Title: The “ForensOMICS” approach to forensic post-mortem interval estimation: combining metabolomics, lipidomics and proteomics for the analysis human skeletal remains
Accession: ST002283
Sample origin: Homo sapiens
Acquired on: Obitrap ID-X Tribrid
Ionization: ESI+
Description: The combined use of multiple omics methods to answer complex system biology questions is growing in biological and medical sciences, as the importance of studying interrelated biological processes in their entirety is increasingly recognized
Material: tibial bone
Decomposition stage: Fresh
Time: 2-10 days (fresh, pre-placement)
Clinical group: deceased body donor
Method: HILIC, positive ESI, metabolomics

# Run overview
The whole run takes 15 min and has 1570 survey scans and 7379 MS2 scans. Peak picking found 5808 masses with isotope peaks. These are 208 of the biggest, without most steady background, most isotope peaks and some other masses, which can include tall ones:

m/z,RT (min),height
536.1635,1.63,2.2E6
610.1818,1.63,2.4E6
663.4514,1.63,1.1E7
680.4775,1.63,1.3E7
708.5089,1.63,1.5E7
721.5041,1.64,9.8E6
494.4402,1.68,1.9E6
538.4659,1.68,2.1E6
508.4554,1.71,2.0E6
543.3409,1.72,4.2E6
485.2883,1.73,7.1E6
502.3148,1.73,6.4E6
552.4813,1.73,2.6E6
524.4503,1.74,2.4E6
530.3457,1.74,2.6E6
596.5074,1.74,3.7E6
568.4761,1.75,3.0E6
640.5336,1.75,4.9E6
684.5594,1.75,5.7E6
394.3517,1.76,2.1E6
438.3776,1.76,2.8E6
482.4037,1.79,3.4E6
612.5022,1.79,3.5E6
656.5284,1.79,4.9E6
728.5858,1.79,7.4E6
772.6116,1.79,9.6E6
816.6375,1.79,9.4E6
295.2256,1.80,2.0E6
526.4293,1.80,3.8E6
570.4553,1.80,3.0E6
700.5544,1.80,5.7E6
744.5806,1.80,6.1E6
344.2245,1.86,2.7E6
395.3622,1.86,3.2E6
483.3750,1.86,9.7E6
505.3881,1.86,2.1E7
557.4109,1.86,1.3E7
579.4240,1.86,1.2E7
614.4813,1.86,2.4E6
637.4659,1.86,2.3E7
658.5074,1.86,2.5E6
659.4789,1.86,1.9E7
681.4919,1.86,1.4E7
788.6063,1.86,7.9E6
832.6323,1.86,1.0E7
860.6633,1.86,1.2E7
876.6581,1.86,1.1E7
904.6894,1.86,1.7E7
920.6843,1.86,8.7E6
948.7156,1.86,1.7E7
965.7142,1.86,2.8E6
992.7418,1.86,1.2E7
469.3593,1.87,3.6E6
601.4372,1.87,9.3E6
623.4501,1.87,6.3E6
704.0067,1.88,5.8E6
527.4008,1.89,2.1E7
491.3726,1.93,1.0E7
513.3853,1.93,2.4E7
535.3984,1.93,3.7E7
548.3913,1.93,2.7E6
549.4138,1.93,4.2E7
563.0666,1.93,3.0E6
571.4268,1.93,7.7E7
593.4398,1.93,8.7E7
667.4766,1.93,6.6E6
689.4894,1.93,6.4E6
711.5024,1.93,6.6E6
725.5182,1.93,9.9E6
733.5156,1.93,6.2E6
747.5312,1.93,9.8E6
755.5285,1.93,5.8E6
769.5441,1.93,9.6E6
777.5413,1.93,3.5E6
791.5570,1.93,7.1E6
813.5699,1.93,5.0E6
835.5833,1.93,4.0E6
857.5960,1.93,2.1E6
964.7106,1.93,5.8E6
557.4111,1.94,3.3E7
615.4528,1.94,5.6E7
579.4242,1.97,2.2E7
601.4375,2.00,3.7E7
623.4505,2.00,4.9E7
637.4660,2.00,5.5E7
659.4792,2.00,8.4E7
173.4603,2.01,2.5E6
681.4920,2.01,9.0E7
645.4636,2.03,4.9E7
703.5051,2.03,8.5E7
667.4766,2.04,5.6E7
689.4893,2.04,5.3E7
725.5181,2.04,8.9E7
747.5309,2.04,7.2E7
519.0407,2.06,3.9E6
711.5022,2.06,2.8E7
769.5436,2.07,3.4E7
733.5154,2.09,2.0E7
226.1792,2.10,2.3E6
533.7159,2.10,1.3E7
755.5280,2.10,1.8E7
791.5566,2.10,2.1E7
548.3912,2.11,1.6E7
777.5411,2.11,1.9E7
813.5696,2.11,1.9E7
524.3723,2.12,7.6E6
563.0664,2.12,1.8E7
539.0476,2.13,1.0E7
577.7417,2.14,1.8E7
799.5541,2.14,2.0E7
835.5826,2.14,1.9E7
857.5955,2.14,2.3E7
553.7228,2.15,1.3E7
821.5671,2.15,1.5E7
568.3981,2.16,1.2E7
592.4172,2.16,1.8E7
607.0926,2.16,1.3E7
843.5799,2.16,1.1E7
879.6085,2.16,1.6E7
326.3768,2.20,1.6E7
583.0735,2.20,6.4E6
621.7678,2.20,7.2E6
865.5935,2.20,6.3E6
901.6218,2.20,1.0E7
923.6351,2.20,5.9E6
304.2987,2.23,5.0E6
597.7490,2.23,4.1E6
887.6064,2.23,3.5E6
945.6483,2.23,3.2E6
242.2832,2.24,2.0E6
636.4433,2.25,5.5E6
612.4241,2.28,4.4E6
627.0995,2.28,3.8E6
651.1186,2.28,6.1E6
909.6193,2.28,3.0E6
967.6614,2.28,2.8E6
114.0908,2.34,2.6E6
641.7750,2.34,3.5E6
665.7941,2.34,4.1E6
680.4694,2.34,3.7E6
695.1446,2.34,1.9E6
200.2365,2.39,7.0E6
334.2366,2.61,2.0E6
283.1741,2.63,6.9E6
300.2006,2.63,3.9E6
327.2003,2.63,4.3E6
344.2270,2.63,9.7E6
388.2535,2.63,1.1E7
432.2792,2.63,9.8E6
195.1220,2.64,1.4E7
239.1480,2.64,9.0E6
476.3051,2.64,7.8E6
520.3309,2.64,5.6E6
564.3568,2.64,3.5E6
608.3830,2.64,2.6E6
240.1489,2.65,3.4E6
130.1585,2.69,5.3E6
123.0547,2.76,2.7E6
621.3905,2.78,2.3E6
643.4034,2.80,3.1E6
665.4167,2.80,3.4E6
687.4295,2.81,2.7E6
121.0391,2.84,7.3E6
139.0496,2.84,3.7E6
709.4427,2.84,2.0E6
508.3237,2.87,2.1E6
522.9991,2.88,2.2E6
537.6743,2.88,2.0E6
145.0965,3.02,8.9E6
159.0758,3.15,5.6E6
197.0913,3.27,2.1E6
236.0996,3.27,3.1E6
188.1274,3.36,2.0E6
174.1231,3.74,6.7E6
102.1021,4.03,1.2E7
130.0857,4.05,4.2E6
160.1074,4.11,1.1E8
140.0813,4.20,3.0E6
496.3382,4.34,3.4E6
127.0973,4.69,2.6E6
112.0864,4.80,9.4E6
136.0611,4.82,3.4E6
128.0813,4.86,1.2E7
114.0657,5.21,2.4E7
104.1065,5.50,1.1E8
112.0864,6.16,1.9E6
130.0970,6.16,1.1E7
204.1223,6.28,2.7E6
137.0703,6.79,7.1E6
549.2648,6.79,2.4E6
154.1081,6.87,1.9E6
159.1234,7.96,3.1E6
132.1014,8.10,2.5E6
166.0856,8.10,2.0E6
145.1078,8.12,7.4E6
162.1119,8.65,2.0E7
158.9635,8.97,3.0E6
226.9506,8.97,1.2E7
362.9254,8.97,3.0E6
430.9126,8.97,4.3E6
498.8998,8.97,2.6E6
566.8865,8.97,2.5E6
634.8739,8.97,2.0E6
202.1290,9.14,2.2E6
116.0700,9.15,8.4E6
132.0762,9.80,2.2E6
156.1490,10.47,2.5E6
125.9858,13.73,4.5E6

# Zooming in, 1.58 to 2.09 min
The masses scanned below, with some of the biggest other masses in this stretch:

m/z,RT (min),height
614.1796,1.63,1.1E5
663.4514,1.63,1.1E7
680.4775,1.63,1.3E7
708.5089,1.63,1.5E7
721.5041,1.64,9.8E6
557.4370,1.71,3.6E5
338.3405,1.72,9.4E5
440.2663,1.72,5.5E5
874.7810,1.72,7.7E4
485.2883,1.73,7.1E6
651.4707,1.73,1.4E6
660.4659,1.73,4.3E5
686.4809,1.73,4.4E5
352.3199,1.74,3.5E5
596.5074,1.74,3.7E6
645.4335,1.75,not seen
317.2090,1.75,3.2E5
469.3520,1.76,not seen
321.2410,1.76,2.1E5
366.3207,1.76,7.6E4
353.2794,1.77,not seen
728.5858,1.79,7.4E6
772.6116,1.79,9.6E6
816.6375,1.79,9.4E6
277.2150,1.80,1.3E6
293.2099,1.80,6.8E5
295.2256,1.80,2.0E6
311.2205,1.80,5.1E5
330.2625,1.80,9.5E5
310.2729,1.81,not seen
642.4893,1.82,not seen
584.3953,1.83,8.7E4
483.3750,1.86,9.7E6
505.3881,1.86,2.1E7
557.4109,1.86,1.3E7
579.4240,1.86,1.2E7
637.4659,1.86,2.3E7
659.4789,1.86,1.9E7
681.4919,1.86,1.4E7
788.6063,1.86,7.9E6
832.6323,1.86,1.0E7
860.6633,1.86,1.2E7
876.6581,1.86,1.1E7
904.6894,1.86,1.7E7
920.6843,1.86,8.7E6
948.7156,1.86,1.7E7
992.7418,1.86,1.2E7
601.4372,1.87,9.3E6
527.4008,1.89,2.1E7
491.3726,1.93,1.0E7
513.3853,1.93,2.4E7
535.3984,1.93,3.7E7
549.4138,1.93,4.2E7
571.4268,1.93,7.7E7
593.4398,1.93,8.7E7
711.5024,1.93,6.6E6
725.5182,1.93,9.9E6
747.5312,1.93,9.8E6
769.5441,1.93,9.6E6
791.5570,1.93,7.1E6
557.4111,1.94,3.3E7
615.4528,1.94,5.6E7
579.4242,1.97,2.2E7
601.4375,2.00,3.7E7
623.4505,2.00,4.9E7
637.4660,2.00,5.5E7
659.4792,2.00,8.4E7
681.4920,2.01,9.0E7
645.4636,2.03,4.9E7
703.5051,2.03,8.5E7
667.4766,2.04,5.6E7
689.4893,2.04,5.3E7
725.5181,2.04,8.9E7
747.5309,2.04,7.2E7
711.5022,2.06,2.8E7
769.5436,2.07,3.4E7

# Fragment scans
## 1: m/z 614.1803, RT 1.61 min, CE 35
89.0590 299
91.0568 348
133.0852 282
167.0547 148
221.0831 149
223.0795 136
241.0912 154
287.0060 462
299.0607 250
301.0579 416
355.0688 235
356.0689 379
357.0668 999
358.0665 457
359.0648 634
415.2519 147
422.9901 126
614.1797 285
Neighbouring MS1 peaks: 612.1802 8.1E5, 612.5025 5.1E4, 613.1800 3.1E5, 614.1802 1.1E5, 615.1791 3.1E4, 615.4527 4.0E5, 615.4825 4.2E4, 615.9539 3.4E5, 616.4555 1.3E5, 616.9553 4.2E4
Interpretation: No confident formula. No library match.

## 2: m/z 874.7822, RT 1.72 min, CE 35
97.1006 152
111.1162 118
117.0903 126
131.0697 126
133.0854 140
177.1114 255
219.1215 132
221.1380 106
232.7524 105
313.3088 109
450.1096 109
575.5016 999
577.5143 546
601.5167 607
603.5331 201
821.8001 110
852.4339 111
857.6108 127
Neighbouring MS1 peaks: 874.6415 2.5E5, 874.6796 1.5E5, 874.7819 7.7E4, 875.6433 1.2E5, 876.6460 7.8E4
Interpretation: C55H104NO6+; most likely C55H100O6 as [M+NH4]+. No structure assigned. Confidence 0.99. Likely class: Glycerolipids.
Peak assignments: 97.1006 C7H13+; 111.1162 C8H15+; 117.0903 C6H13O2+; 131.0697 C6H11O3+; 219.1215 C10H19O5+; 313.3088 C20H41O2+; 575.5016 C37H67O4+; 577.5143 C37H69O4+; 601.5167 C39H69O4+; 603.5331 C39H71O4+

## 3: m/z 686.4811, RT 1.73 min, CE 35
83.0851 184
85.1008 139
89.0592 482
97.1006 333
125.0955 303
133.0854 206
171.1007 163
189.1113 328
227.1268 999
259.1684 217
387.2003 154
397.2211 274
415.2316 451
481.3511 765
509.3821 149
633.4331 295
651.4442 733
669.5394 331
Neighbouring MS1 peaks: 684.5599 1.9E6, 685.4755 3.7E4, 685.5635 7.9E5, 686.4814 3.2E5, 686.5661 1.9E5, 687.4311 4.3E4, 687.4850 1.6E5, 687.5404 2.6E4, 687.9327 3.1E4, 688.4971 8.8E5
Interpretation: Ion formula probably C37H68NO10+. The call may need more than this one scan. Confidence 0.72.
Peak assignments: 83.0851 C6H11+; 85.1008 C6H13+; 97.1006 C7H13+; 125.0955 C8H13O+; 171.1007 C9H15O3+; 189.1113 C9H17O4+; 227.1268 C12H19O4+; 259.1684 C17H23O2+; 387.2003 C19H31O8+; 397.2211 C21H33O7+; 415.2316 C21H35O8+; 481.3511 C28H49O6+; 509.3821 C30H53O6+ (C7H15NO4 lost); 633.4331 C37H61O8+ (2 H2O + NH3 lost); 651.4442 C37H63O9+ (H2O + NH3 lost)

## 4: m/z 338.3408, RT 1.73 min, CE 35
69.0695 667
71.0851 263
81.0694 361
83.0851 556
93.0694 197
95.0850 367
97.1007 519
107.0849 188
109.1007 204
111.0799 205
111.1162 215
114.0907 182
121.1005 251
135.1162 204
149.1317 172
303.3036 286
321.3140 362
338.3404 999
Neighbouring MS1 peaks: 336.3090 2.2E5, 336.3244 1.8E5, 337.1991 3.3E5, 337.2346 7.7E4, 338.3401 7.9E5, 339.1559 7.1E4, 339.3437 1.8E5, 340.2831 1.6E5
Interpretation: C22H44NO+; most likely C22H43NO as [M+H]+. No structure assigned. Confidence 0.93. Likely class: Fatty Acyls.
Peak assignments: 69.0695 C5H9+; 71.0851 C5H11+; 81.0694 C6H9+; 83.0851 C6H11+; 93.0694 C7H9+; 95.0850 C7H11+; 97.1007 C7H13+; 107.0849 C8H11+; 109.1007 C8H13+; 111.0799 C7H11O+; 111.1162 C8H15+; 114.0907 C6H12NO+; 121.1005 C9H13+; 135.1162 C10H15+; 149.1317 C11H17+; 303.3036 C22H39+ (H2O + NH3 lost); 321.3140 C22H41O+ (NH3 lost); 338.3404 precursor

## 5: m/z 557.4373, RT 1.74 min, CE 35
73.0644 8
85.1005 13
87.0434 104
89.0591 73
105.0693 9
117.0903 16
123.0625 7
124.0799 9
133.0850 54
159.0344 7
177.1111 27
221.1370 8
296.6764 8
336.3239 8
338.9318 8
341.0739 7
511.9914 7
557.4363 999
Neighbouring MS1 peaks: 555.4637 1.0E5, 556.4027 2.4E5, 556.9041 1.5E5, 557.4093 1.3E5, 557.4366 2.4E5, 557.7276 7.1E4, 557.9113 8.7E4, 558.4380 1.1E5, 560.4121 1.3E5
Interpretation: Candidate ion formulas, none certain: C32H61O7+ 0.20. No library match. The spectrum may be mixed.

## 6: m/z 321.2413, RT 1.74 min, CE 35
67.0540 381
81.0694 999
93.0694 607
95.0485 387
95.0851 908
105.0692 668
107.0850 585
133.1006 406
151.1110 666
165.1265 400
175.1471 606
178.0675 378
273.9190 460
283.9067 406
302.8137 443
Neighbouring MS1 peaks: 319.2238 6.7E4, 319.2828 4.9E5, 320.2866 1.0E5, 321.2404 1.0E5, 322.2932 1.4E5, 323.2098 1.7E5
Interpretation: C20H33O3+; most likely C20H32O3 as [M+H]+. No structure assigned. Confidence 0.78.
Peak assignments: 67.0540 C5H7+; 81.0694 C6H9+; 93.0694 C7H9+; 95.0485 C6H7O+; 95.0851 C7H11+; 105.0692 C8H9+; 107.0850 C8H11+; 133.1006 C10H13+ (C10H20O3 lost); 151.1110 C10H15O+ (C10H18O2 lost); 165.1265 C11H17O+ (C9H16O2 lost); 175.1471 C13H19+ (C7H14O3 lost)

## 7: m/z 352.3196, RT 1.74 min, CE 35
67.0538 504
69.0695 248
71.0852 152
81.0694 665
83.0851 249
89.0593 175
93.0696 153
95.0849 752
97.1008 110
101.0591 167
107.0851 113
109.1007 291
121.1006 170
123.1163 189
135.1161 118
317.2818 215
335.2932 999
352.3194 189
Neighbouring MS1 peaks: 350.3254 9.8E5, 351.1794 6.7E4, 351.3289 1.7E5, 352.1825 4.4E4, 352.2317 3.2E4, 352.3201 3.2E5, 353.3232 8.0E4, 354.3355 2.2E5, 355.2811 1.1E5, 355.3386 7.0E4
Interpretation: Ion formula C22H42NO2+; adduct and structure open. Confidence 1.00.
Peak assignments: 67.0538 C5H7+; 69.0695 C5H9+; 71.0852 C5H11+; 81.0694 C6H9+; 83.0851 C6H11+; 93.0696 C7H9+; 95.0849 C7H11+; 97.1008 C7H13+; 101.0591 C5H9O2+; 107.0851 C8H11+; 109.1007 C8H13+; 121.1006 C9H13+; 123.1163 C9H15+; 135.1161 C10H15+; 317.2818 C22H37O+ (H2O + NH3 lost); 335.2932 C22H39O2+ (NH3 lost); 352.3194 precursor

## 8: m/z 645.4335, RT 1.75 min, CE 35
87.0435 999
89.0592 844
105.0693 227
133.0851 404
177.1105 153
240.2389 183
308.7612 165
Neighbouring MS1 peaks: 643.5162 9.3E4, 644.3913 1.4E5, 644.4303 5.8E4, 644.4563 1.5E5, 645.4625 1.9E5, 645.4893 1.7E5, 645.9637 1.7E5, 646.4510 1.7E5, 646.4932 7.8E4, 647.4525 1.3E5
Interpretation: Candidate ion formulas, none certain: C38H61O8+ 0.71. The first would be C38H60O8 as [M+H]+. Assuming C38H61O8+: assigned product ions: 105.0693 C8H9+, 87.0435 C4H7O2+. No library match.

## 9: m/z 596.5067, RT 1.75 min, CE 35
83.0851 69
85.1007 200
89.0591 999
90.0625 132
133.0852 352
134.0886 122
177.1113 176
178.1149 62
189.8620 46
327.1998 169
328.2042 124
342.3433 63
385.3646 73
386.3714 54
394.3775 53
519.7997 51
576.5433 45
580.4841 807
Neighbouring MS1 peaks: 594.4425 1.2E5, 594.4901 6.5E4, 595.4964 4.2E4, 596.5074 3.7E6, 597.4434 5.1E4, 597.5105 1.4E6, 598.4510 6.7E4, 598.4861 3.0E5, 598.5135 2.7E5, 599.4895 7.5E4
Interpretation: [M+NH4]+ of C32H66O8; a weak lead is CCCCCCCCCCCCCCCCCCOCCOCCOCCOCCOCCOCCOCCO or something close to it. Confidence 0.51. Likely class: Organooxygen compounds.
Peak assignments: 83.0851 C6H11+; 85.1007 C6H13+; 327.1998 C14H31O8+
Possible structures for C32H66O8 [M+NH4]+ (probability): CCCCCCCCCCCCCCCCCCOCCOCCOCCOCCOCCOCCOCCO: 47%; other: 53%

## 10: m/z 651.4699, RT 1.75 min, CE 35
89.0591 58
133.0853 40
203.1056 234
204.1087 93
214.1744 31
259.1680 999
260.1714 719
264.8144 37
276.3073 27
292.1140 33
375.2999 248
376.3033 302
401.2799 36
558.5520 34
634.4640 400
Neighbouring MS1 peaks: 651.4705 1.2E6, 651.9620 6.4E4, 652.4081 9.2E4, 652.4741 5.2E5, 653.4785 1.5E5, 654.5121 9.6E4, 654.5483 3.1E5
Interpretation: Candidate ion formulas, none certain: C33H68N2O8P+ 0.10. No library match.

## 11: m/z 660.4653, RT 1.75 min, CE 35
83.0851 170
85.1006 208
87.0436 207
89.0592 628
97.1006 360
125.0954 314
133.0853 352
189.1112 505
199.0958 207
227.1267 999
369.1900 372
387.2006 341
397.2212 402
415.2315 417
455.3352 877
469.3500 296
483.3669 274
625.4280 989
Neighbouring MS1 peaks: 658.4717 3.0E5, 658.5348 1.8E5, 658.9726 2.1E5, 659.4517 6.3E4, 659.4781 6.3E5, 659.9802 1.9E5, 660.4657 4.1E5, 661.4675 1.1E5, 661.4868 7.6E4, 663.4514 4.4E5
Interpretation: Ion formula probably C35H66NO10+. Another ion of the same compound would help confirm this. Confidence 0.67.
Peak assignments: 83.0851 C6H11+; 85.1006 C6H13+; 87.0436 C4H7O2+; 97.1006 C7H13+; 125.0954 C8H13O+; 189.1112 C9H17O4+; 199.0958 C10H15O4+; 227.1267 C12H19O4+; 415.2315 C21H35O8+; 455.3352 C26H47O6+; 469.3500 C27H49O6+ (C8H17NO4 lost); 483.3669 C28H51O6+ (C7H15NO4 lost); 625.4280 C35H61O9+ (H2O + NH3 lost)

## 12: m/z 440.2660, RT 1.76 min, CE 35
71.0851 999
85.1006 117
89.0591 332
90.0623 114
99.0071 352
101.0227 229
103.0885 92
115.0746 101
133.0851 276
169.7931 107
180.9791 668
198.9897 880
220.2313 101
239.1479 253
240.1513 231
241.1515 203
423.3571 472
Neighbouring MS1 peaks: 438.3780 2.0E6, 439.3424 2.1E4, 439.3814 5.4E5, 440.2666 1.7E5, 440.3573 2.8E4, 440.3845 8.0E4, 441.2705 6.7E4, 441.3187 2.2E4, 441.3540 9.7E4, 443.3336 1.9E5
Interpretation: [M+NH4]+ of C20H38O7S; best candidate, uncertain: Docusate, CCCCC(CC)COC(=O)CC(C(=O)OCC(CC)CCCC)S(=O)(=O)O. Confidence 0.55. Likely class: Fatty Acyls.
Peak assignments: 71.0851 C5H11+; 85.1006 C6H13+; 89.0591 C4H9O2+; 99.0071 C4H3O3+; 101.0227 C4H5O3+; 115.0746 C6H11O2+; 133.0851 C6H13O3+; 180.9791 C4H5O6S+; 198.9897 C4H7O7S+; 239.1479 C10H23O6+
Possible structures for C20H38O7S [M+NH4]+ (probability): Docusate, CCCCC(CC)COC(=O)CC(C(=O)OCC(CC)CCCC)S(=O)(=O)O: 55%; 1,4-dioctoxy-1,4-dioxobutane-2-sulfonic acid, CCCCCCCCOC(=O)CC(C(=O)OCCCCCCCC)S(=O)(=O)O: 10%; 1,4-di(octan-3-yloxy)-1,4-dioxobutane-2-sulfonic acid, CCCCCC(CC)OC(=O)CC(C(=O)OC(CC)CCCCC)S(=O)(=O)O: 9%; 1,4-di(octan-2-yloxy)-1,4-dioxobutane-2-sulfonic acid, CCCCCCC(C)OC(=O)CC(C(=O)OC(C)CCCCCC)S(=O)(=O)O: 5%; 4-hexadecoxy-4-oxo-2-sulfobutanoic acid, CCCCCCCCCCCCCCCCOC(=O)CC(C(=O)O)S(=O)(=O)O: 4%; other: 17%

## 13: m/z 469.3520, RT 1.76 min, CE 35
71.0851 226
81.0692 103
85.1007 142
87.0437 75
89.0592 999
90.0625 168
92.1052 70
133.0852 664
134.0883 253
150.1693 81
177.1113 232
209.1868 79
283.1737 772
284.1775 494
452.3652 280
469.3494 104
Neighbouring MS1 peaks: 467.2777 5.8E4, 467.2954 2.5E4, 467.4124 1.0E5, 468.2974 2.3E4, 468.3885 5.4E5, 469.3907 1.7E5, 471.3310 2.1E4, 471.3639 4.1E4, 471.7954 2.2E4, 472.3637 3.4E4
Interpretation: Ion formula probably C27H49O6+. The call may need more than this one scan. Confidence 0.50.
Peak assignments: 71.0851 C5H11+; 81.0692 C6H9+; 85.1007 C6H13+; 87.0437 C4H7O2+; 469.3494 precursor

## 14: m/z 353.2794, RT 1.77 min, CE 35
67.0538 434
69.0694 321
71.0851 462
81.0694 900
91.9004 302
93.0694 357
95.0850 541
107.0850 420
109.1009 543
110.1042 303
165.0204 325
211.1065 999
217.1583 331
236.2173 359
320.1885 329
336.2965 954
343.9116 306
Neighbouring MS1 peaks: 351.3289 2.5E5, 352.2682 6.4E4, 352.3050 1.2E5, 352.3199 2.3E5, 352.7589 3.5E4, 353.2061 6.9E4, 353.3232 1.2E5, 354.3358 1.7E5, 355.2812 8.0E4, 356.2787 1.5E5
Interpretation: Ion formula probably C20H37N2O3+. A better scan would help confirm this. Confidence 0.83.
Peak assignments: 67.0538 C5H7+; 69.0694 C5H9+; 71.0851 C5H11+; 81.0694 C6H9+; 93.0694 C7H9+; 95.0850 C7H11+; 107.0850 C8H11+; 109.1009 C8H13+; 211.1065 C10H15N2O3+ (C10H22 lost)

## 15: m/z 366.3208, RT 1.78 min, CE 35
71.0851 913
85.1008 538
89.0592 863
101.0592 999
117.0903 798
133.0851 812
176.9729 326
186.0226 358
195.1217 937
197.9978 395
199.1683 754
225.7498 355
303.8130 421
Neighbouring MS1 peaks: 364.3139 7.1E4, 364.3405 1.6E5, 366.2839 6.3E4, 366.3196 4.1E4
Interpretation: Ion formula probably C19H44NO5+. A better scan would help confirm this. Confidence 0.79. The spectrum may be mixed.
Peak assignments: 71.0851 C5H11+; 85.1008 C6H13+; 101.0592 C5H9O2+; 117.0903 C6H13O2+; 195.1217 C8H19O5+ (C11H25N lost); 199.1683 C12H23O2+

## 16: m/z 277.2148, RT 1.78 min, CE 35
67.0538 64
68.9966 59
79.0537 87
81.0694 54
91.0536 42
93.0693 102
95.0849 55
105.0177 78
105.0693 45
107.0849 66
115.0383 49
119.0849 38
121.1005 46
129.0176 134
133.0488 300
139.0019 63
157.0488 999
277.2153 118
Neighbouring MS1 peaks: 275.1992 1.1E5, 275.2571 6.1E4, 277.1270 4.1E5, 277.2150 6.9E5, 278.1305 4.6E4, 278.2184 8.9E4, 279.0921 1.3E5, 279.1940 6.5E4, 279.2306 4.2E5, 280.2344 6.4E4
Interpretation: Ion formula C18H29O2+; adduct and structure open. Some main peaks are unassigned, so the spectrum may be mixed.

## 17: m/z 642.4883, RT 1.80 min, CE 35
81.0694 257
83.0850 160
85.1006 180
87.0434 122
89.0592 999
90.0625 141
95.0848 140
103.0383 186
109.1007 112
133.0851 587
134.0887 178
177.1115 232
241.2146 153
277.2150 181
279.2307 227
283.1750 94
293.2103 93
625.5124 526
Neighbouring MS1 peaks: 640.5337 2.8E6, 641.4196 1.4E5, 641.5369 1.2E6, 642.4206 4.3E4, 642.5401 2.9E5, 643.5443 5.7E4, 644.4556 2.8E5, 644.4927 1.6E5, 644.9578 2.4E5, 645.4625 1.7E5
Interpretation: No confident formula. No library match.

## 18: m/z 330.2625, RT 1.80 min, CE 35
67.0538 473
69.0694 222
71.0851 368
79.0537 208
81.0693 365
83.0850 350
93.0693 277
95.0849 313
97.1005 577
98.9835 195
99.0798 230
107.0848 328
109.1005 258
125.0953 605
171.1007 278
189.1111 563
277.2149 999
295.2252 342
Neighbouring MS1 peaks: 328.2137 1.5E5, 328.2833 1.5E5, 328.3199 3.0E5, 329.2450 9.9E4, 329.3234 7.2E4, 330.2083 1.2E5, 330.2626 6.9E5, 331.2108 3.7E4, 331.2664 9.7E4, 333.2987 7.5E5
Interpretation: Ion formula C18H36NO4+; adduct and structure open. Confidence 1.00. Likely class: Fatty Acyls.
Peak assignments: 67.0538 C5H7+; 69.0694 C5H9+; 71.0851 C5H11+; 79.0537 C6H7+; 81.0693 C6H9+; 83.0850 C6H11+; 93.0693 C7H9+; 95.0849 C7H11+; 97.1005 C7H13+; 99.0798 C6H11O+; 107.0848 C8H11+; 109.1005 C8H13+; 125.0953 C8H13O+; 171.1007 C9H15O3+ (C9H21NO lost); 189.1111 C9H17O4+ (C9H19N lost); 277.2149 C18H29O2+ (2 H2O + NH3 lost); 295.2252 C18H31O3+ (H2O + NH3 lost)

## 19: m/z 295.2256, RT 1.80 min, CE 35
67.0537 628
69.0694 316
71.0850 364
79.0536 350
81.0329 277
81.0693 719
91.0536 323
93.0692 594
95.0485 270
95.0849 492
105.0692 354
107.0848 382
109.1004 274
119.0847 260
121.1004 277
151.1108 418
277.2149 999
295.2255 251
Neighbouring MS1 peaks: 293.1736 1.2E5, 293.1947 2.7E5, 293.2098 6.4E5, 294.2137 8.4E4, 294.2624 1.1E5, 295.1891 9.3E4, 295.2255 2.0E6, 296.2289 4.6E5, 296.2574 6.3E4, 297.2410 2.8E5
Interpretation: Appears at about the same time as scan 18, and the two masses fit one molecule, C18H32O4, as [M+NH4]+ there and [M+H-H2O]+ here. So this ion is probably C18H31O3+.
Peak assignments: 67.0537 C5H7+; 69.0694 C5H9+; 71.0850 C5H11+; 79.0536 C6H7+; 81.0329 C5H5O+; 81.0693 C6H9+; 91.0536 C7H7+; 93.0692 C7H9+; 95.0485 C6H7O+; 95.0849 C7H11+; 105.0692 C8H9+ (C10H22O3 lost); 107.0848 C8H11+ (C10H20O3 lost); 109.1004 C8H13+ (C10H18O3 lost); 119.0847 C9H11+ (C9H20O3 lost); 121.1004 C9H13+ (C9H18O3 lost); 151.1108 C10H15O+ (C8H16O2 lost); 277.2149 C18H29O2+ (H2O lost); 295.2255 precursor

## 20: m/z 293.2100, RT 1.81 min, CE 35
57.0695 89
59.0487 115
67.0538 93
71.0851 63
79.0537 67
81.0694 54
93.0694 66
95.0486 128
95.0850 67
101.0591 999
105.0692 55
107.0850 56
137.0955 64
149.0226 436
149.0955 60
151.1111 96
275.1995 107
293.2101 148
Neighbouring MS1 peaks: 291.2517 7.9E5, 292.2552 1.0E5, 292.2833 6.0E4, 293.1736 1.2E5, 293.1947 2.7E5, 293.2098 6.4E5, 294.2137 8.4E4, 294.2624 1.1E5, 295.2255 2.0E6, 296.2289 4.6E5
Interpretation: Ion formula C18H29O3+; adduct and structure open. Confidence 1.00.
Peak assignments: 57.0695 C4H9+; 59.0487 C3H7O+; 67.0538 C5H7+; 71.0851 C5H11+; 79.0537 C6H7+; 81.0694 C6H9+; 93.0694 C7H9+; 95.0486 C6H7O+ (C12H22O2 lost); 95.0850 C7H11+ (C11H18O3 lost); 101.0591 C5H9O2+ (C13H20O lost); 105.0692 C8H9+ (C10H20O3 lost); 107.0850 C8H11+ (C10H18O3 lost); 137.0955 C9H13O+ (C9H16O2 lost); 149.0955 C10H13O+ (C8H16O2 lost); 151.1111 C10H15O+ (C8H14O2 lost); 275.1995 C18H27O2+ (H2O lost); 293.2101 precursor

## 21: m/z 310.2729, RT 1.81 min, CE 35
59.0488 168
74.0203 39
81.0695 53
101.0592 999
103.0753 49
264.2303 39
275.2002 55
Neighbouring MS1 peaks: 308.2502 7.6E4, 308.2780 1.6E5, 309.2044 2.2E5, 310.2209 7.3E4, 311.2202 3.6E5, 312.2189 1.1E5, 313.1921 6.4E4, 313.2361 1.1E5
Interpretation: Ion formula probably C19H36NO2+. Confidence 0.81.
Peak assignments: 59.0488 C3H7O+; 81.0695 C6H9+; 101.0592 C5H9O2+; 103.0753 C5H11O2+

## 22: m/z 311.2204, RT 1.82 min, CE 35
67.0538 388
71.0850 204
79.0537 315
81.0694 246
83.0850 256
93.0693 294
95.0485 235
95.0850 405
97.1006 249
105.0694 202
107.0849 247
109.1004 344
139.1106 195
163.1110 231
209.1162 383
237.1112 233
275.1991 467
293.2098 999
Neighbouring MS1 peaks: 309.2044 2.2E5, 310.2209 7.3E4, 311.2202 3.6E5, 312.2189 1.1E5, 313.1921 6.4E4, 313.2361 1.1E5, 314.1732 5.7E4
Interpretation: Ion formula C18H31O4+; adduct and structure open. Confidence 1.00.
Peak assignments: 67.0538 C5H7+; 71.0850 C5H11+; 79.0537 C6H7+; 81.0694 C6H9+; 83.0850 C6H11+; 93.0693 C7H9+; 95.0485 C6H7O+; 95.0850 C7H11+; 97.1006 C7H13+; 105.0694 C8H9+; 107.0849 C8H11+; 109.1004 C8H13+; 139.1106 C9H15O+ (C9H16O3 lost); 163.1110 C11H15O+ (C7H16O3 lost); 209.1162 C12H17O3+ (C6H14O lost); 275.1991 C18H27O2+ (2 H2O lost); 293.2098 C18H29O3+ (H2O lost)

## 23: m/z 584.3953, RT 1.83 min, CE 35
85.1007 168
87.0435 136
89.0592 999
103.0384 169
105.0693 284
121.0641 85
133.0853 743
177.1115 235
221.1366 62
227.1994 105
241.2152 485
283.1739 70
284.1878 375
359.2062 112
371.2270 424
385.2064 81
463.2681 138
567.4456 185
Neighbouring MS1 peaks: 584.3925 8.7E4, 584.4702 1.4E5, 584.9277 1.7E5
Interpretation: No confident formula. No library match. The spectrum may be mixed.

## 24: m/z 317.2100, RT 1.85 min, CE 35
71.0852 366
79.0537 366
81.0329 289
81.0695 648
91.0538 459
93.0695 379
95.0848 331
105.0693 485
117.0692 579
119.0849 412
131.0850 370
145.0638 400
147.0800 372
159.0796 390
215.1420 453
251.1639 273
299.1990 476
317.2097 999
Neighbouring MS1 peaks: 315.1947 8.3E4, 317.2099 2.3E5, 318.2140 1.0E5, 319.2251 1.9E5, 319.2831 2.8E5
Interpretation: Ion formula C20H29O3+; adduct and structure open. Confidence 1.00. Likely class: Fatty Acyls.
Peak assignments: 71.0852 C5H11+; 79.0537 C6H7+; 81.0329 C5H5O+; 81.0695 C6H9+; 91.0538 C7H7+; 93.0695 C7H9+; 95.0848 C7H11+; 105.0693 C8H9+; 117.0692 C9H9+; 119.0849 C9H11+ (C11H18O3 lost); 131.0850 C10H11+ (C10H18O3 lost); 145.0638 C10H9O+ (C10H20O2 lost); 147.0800 C10H11O+ (C10H18O2 lost); 159.0796 C11H11O+ (C9H18O2 lost); 215.1420 C15H19O+ (C5H10O2 lost); 299.1990 C20H27O2+ (H2O lost); 317.2097 precursor
Possible structures (probability): Prostaglandin J2, CCCCCC(O)C=CC1C(=O)C=CC1CC=CCCCC(=O)O as [M+H-H2O]+: 43%; 7-[2-oxo-4-(3-oxooct-1-enyl)cyclopentyl]hept-5-enoic acid, CCCCCC(=O)C=CC1CC(=O)C(CC=CCCCC(=O)O)C1 as [M+H-H2O]+: 15%; CCCCC=CC=CC1=C(C=CCCCCC(=O)O)CCC1=O as [M+H]+: 13%; Prostaglandin E2, CCCCCC(O)C=CC1C(O)CC(=O)C1CC=CCCCC(=O)O as [M+H-2H2O]+: 6%; other: 23%

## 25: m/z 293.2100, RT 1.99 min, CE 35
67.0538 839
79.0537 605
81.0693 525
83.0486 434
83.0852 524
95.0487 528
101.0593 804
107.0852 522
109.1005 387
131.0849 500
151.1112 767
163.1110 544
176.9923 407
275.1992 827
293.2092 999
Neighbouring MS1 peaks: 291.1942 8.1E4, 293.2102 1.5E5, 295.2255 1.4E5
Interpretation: Appears at about the same time as scan 22, which has this ion among its fragments, so it may be a piece broken off in the ion source. From this scan alone: Ion formula C18H29O3+; adduct and structure open. Confidence 1.00.
Peak assignments: 67.0538 C5H7+; 79.0537 C6H7+; 81.0693 C6H9+; 83.0486 C5H7O+; 83.0852 C6H11+; 95.0487 C6H7O+ (C12H22O2 lost); 101.0593 C5H9O2+ (C13H20O lost); 107.0852 C8H11+ (C10H18O3 lost); 109.1005 C8H13+ (C10H16O3 lost); 131.0849 C10H11+ (C8H18O3 lost); 151.1112 C10H15O+ (C8H14O2 lost); 163.1110 C11H15O+ (C7H14O2 lost); 275.1992 C18H27O2+ (H2O lost); 293.2092 precursor

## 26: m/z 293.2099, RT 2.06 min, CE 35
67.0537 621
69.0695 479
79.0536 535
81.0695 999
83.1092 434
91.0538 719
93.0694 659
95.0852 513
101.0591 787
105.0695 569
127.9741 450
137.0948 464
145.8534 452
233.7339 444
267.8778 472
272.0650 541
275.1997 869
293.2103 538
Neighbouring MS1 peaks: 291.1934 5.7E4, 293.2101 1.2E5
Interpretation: This mass peaks at the same time as that of scan 22, whose fragments include this mass, so it may be a piece broken off in the ion source. Without that clue: Ion formula C18H29O3+; adduct and structure open. Confidence 0.99.
Peak assignments: 67.0537 C5H7+; 69.0695 C5H9+; 79.0536 C6H7+; 81.0695 C6H9+; 91.0538 C7H7+; 93.0694 C7H9+; 95.0852 C7H11+ (C11H18O3 lost); 101.0591 C5H9O2+ (C13H20O lost); 105.0695 C8H9+ (C10H20O3 lost); 137.0948 C9H13O+ (C9H16O2 lost); 275.1997 C18H27O2+ (H2O lost); 293.2103 precursor

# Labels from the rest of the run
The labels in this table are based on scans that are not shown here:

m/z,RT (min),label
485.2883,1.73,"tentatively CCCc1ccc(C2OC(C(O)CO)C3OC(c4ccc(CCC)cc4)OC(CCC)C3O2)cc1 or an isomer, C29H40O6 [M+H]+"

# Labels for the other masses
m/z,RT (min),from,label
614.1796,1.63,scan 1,no label
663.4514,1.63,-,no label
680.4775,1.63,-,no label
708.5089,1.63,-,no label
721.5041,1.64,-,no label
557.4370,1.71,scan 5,no label
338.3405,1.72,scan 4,probably C22H43NO [M+H]+
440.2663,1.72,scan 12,"tentatively Docusate, C20H38O7S [M+NH4]+, usually a lab contaminant"
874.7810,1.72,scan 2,probably C55H100O6 [M+NH4]+
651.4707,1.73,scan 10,no label
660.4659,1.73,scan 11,tentatively C35H66NO10+
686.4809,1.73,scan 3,tentatively C37H68NO10+
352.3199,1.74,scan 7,C22H42NO2+
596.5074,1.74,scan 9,"tentatively CCCCCCCCCCCCCCCCCCOCCOCCOCCOCCOCCOCCOCCO or an isomer, C32H66O8 [M+NH4]+, usually a lab contaminant"
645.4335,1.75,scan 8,no label
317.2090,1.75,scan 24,C20H29O3+
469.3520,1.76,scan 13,"tentatively C27H49O6+ (not in the survey scan, so doubtful)"
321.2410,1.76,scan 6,probably C20H32O3 [M+H]+
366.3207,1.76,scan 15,tentatively C19H44NO5+ (the spectrum may be mixed)
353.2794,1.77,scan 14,"tentatively C20H37N2O3+ (not in the survey scan, so doubtful)"
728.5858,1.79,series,"likely a PEG-type polymer or detergent, one of a series with steps of C2H4O"
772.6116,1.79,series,"likely a PEG-type polymer or detergent, one of a series with steps of C2H4O"
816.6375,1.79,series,"likely a PEG-type polymer or detergent, one of a series with steps of C2H4O"
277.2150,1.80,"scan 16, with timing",probably [M+H-2H2O]+ of the molecule that gives 330.2625 (C18H32O4)
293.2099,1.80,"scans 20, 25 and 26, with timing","C18H29O3+, probably an in-source fragment of the molecule that gives 311.2205 (C18H31O4+)"
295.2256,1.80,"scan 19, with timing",probably [M+H-H2O]+ of the molecule that gives 330.2625 (C18H32O4)
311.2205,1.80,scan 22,C18H31O4+
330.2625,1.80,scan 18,"C18H36NO4+, which with 295.2256 and 277.2150 fits [M+NH4]+ of C18H32O4"
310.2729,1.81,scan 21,"tentatively C19H36NO2+ (not in the survey scan, so doubtful)"
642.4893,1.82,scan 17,no label
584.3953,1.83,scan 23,no label
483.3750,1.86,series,"likely a PEG-type polymer or detergent, one of a series with steps of C2H4O"
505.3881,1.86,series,"likely a PEG-type polymer or detergent, one of a series with steps of C2H4O"
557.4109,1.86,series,"likely a PEG-type polymer or detergent, one of a series with steps of C2H4O"
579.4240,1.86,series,"likely a PEG-type polymer or detergent, one of a series with steps of C2H4O"
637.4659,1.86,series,"likely a PEG-type polymer or detergent, one of a series with steps of C2H4O"
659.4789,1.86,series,"likely a PEG-type polymer or detergent, one of a series with steps of C2H4O"
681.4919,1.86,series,"likely a PEG-type polymer or detergent, one of a series with steps of C2H4O"
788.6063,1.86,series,"likely a PEG-type polymer or detergent, one of a series with steps of C2H4O"
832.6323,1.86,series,"likely a PEG-type polymer or detergent, one of a series with steps of C2H4O"
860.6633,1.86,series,"likely a PEG-type polymer or detergent, one of a series with steps of C2H4O"
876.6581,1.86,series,"likely a PEG-type polymer or detergent, one of a series with steps of C2H4O"
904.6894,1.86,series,"likely a PEG-type polymer or detergent, one of a series with steps of C2H4O"
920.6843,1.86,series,"likely a PEG-type polymer or detergent, one of a series with steps of C2H4O"
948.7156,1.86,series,"likely a PEG-type polymer or detergent, one of a series with steps of C2H4O"
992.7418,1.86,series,"likely a PEG-type polymer or detergent, one of a series with steps of C2H4O"
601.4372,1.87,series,"likely a PEG-type polymer or detergent, one of a series with steps of C2H4O"
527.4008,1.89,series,"likely a PEG-type polymer or detergent, one of a series with steps of C2H4O"
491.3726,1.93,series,"likely a PEG-type polymer or detergent, one of a series with steps of C2H4O"
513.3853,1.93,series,"likely a PEG-type polymer or detergent, one of a series with steps of C2H4O"
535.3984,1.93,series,"likely a PEG-type polymer or detergent, one of a series with steps of C2H4O"
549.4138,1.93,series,"likely a PEG-type polymer or detergent, one of a series with steps of C2H4O"
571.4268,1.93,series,"likely a PEG-type polymer or detergent, one of a series with steps of C2H4O"
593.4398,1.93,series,"likely a PEG-type polymer or detergent, one of a series with steps of C2H4O"
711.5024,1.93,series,"likely a PEG-type polymer or detergent, one of a series with steps of C2H4O"
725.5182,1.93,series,"likely a PEG-type polymer or detergent, one of a series with steps of C2H4O"
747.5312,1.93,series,"likely a PEG-type polymer or detergent, one of a series with steps of C2H4O"
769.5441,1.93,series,"likely a PEG-type polymer or detergent, one of a series with steps of C2H4O"
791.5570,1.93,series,"likely a PEG-type polymer or detergent, one of a series with steps of C2H4O"
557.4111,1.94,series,"likely a PEG-type polymer or detergent, one of a series with steps of C2H4O"
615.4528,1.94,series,"likely a PEG-type polymer or detergent, one of a series with steps of C2H4O"
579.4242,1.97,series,"likely a PEG-type polymer or detergent, one of a series with steps of C2H4O"
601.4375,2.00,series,"likely a PEG-type polymer or detergent, one of a series with steps of C2H4O"
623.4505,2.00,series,"likely a PEG-type polymer or detergent, one of a series with steps of C2H4O"
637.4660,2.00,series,"likely a PEG-type polymer or detergent, one of a series with steps of C2H4O"
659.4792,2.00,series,"likely a PEG-type polymer or detergent, one of a series with steps of C2H4O"
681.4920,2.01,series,"likely a PEG-type polymer or detergent, one of a series with steps of C2H4O"
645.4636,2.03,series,"likely a PEG-type polymer or detergent, one of a series with steps of C2H4O"
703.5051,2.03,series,"likely a PEG-type polymer or detergent, one of a series with steps of C2H4O"
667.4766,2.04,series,"likely a PEG-type polymer or detergent, one of a series with steps of C2H4O"
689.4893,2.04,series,"likely a PEG-type polymer or detergent, one of a series with steps of C2H4O"
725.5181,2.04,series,"likely a PEG-type polymer or detergent, one of a series with steps of C2H4O"
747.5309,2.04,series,"likely a PEG-type polymer or detergent, one of a series with steps of C2H4O"
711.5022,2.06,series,"likely a PEG-type polymer or detergent, one of a series with steps of C2H4O"
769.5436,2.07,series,"likely a PEG-type polymer or detergent, one of a series with steps of C2H4O"

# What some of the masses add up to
- At 1.80 min, 3 masses probably come from one molecule, C18H32O4: 330.2625 [M+NH4]+, 295.2256 [M+H-H2O]+ and 277.2150 [M+H-2H2O]+.